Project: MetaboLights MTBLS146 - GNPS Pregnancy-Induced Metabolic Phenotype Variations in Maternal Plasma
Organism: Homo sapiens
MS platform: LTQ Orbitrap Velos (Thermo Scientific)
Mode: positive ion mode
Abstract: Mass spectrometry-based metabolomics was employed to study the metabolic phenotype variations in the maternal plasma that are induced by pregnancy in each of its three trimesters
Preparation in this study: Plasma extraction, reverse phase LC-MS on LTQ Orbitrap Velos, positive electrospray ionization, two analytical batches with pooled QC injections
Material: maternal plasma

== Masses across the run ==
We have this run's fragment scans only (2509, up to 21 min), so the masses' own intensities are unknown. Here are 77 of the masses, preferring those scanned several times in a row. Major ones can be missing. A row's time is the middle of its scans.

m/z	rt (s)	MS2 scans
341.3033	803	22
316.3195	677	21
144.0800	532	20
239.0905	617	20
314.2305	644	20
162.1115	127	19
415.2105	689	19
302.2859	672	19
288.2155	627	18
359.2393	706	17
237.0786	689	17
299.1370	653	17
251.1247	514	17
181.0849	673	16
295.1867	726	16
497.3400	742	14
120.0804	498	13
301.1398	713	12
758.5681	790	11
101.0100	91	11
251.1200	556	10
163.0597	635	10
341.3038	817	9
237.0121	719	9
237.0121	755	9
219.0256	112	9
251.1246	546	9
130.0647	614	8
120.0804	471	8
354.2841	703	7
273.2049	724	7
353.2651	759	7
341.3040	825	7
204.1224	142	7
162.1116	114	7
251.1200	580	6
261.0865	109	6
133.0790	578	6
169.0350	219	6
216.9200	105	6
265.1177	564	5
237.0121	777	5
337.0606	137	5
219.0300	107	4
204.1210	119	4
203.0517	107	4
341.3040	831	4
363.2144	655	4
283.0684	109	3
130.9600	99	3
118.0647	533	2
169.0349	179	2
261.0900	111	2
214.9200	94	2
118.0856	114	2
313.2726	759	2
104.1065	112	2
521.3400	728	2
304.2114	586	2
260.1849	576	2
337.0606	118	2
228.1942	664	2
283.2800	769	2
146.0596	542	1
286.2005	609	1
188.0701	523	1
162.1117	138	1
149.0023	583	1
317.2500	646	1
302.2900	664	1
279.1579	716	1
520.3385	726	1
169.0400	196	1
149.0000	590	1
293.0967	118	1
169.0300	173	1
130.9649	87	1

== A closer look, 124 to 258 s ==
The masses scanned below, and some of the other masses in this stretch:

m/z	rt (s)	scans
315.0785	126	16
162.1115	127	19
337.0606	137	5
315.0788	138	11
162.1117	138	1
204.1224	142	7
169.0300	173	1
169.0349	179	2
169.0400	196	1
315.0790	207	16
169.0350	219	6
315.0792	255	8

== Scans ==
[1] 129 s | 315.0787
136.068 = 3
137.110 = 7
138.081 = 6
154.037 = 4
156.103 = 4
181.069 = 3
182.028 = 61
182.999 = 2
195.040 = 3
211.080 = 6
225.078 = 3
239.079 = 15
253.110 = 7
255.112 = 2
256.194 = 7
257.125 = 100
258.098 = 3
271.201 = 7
Ion formula probably C10H16N2NaO8+. A better scan would help confirm this. Much of the strong signal is not assigned to this ion.

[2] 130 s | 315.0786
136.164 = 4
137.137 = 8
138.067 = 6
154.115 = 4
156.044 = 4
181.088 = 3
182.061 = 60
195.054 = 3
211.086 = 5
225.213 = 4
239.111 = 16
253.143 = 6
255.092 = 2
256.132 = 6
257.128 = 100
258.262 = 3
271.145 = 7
Ion formula probably C10H16N2NaO8+. A better scan would help confirm this. Much of the strong signal is not assigned to this ion.

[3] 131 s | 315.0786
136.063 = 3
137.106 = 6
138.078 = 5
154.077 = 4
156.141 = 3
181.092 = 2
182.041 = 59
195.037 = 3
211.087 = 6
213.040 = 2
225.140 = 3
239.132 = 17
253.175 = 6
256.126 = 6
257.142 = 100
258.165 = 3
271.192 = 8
Ion formula probably C10H16N2NaO8+. A better scan would help confirm this. Much of the strong signal is not assigned to this ion.

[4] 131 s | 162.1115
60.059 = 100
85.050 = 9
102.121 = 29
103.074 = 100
Ion formula probably C7H16NO3+. Much of the strong signal is not assigned to this ion.

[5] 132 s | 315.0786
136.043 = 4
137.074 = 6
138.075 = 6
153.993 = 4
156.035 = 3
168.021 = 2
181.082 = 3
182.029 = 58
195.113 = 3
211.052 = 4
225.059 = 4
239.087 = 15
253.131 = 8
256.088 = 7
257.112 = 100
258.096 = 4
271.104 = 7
Ion formula probably C10H16N2NaO8+. A better scan would help confirm this. Much of the strong signal is not assigned to this ion.

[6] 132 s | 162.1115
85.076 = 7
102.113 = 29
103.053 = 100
Ion formula probably C7H16NO3+. Much of the strong signal is not assigned to this ion.

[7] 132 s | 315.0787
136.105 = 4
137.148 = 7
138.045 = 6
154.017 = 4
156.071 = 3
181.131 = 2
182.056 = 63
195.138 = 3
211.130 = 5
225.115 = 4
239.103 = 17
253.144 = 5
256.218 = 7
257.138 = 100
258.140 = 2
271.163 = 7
Ion formula probably C10H16N2NaO8+. A better scan would help confirm this. Much of the strong signal is not assigned to this ion.

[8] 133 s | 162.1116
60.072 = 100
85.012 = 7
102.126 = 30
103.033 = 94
Ion formula probably C7H16NO3+. Much of the strong signal is not assigned to this ion.

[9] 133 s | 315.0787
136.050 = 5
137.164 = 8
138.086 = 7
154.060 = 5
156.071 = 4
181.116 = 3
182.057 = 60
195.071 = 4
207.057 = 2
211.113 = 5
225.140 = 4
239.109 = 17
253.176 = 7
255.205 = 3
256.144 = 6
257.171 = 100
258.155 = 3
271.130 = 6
Ion formula probably C10H16N2NaO8+. A better scan would help confirm this. Much of the strong signal is not assigned to this ion.

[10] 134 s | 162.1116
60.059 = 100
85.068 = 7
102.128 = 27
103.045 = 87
Ion formula probably C7H16NO3+. A better scan would help confirm this. Much of the strong signal is not assigned to this ion.

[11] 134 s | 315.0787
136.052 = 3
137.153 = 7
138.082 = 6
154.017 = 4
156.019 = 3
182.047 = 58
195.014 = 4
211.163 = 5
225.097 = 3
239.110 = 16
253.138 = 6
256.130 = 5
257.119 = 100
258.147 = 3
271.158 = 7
Ion formula probably C10H16N2NaO8+. A better scan would help confirm this. Much of the strong signal is not assigned to this ion.

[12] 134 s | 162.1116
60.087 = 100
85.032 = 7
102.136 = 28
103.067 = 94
Ion formula probably C7H16NO3+. A better scan would help confirm this. Much of the strong signal is not assigned to this ion.

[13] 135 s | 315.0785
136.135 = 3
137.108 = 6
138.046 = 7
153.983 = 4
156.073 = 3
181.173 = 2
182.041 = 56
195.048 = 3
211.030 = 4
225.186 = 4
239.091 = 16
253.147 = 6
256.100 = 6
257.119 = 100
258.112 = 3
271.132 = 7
Ion formula probably C10H16N2NaO8+. A better scan would help confirm this. Much of the strong signal is not assigned to this ion.

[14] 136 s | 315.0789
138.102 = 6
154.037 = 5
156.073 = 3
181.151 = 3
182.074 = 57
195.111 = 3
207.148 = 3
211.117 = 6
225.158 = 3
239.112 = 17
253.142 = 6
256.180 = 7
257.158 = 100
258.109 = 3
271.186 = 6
The ion is C10H16N2NaO8+. A better scan would help confirm this. Much of the strong signal is not assigned to this ion.

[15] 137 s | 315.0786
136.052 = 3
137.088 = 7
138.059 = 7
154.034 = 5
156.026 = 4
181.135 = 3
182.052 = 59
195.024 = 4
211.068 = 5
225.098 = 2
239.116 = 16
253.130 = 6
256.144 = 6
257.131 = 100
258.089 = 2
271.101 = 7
The ion is C10H16N2NaO8+. A better scan would help confirm this. Much of the strong signal is not assigned to this ion.

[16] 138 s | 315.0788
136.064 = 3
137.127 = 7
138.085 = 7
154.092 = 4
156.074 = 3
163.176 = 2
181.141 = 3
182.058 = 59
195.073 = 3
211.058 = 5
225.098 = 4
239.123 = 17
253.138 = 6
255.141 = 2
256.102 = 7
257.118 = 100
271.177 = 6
Ion formula probably C10H16N2NaO8+. A better scan would help confirm this. Much of the strong signal is not assigned to this ion.

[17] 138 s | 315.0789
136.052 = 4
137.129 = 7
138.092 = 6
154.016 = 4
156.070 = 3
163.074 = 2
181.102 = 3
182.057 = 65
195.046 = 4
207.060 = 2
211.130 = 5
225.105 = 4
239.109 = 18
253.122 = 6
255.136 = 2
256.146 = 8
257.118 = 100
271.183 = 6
The ion is C10H16N2NaO8+. A better scan would help confirm this. Much of the strong signal is not assigned to this ion.

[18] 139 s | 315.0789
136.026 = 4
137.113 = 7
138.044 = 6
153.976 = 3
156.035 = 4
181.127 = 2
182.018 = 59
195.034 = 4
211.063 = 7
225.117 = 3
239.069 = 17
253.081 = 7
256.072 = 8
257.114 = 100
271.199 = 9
Ion formula probably C10H16N2NaO8+. A better scan would help confirm this. Much of the strong signal is not assigned to this ion.

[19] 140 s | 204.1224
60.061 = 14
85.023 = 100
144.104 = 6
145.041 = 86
Ion formula probably C9H18NO4+. A better scan would help confirm this. Much of the strong signal is not assigned to this ion.

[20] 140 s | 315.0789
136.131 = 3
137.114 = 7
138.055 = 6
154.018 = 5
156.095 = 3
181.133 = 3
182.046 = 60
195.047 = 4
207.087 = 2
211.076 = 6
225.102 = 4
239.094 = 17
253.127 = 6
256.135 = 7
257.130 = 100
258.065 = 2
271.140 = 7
Ion formula probably C10H16N2NaO8+. Much of the strong signal is not assigned to this ion.

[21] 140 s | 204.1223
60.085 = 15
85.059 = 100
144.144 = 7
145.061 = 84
Ion formula probably C9H18NO4+. A better scan would help confirm this. Much of the strong signal is not assigned to this ion.

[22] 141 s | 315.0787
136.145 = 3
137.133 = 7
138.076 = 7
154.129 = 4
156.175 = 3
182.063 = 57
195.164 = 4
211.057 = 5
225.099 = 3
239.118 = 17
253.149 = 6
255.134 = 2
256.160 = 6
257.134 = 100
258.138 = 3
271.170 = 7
The ion is C10H16N2NaO8+. A better scan would help confirm this. Much of the strong signal is not assigned to this ion.

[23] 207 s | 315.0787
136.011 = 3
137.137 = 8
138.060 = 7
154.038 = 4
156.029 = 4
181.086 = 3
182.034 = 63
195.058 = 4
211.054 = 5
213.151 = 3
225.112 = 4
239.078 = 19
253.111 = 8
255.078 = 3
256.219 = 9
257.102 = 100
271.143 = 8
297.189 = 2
Ion formula probably C10H16N2NaO8+. A better scan would help confirm this. Much of the strong signal is not assigned to this ion.

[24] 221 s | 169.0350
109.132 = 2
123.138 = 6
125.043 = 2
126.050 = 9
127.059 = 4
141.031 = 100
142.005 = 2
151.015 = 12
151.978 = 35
The ion is C5H5N4O3+. A better scan would help confirm this.

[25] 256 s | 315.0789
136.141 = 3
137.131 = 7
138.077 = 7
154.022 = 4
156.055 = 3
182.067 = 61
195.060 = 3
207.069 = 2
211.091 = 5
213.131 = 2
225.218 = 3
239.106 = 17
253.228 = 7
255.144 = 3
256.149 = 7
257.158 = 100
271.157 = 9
The ion is C10H16N2NaO8+. A better scan would help confirm this. Much of the strong signal is not assigned to this ion.

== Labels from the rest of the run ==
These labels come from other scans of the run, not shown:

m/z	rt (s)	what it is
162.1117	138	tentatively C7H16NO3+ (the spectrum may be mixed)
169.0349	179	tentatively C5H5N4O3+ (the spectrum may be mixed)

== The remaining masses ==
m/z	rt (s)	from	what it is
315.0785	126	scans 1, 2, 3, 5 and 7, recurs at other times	tentatively C10H16N2NaO8+ (the spectrum may be mixed) (perhaps background, or a peak's tail)
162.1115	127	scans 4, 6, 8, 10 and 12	tentatively C7H16NO3+ (the spectrum may be mixed)
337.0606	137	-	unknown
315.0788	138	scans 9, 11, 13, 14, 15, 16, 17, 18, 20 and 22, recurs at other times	tentatively C10H16N2NaO8+ (the spectrum may be mixed) (perhaps background, or a peak's tail)
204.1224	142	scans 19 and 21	tentatively C9H18NO4+ (the spectrum may be mixed)
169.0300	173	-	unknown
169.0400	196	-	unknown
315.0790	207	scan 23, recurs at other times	tentatively C10H16N2NaO8+ (the spectrum may be mixed) (perhaps background, or a peak's tail)
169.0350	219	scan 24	probably C5H5N4O3+
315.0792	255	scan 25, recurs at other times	probably C10H16N2NaO8+ (the spectrum may be mixed) (perhaps background, or a peak's tail)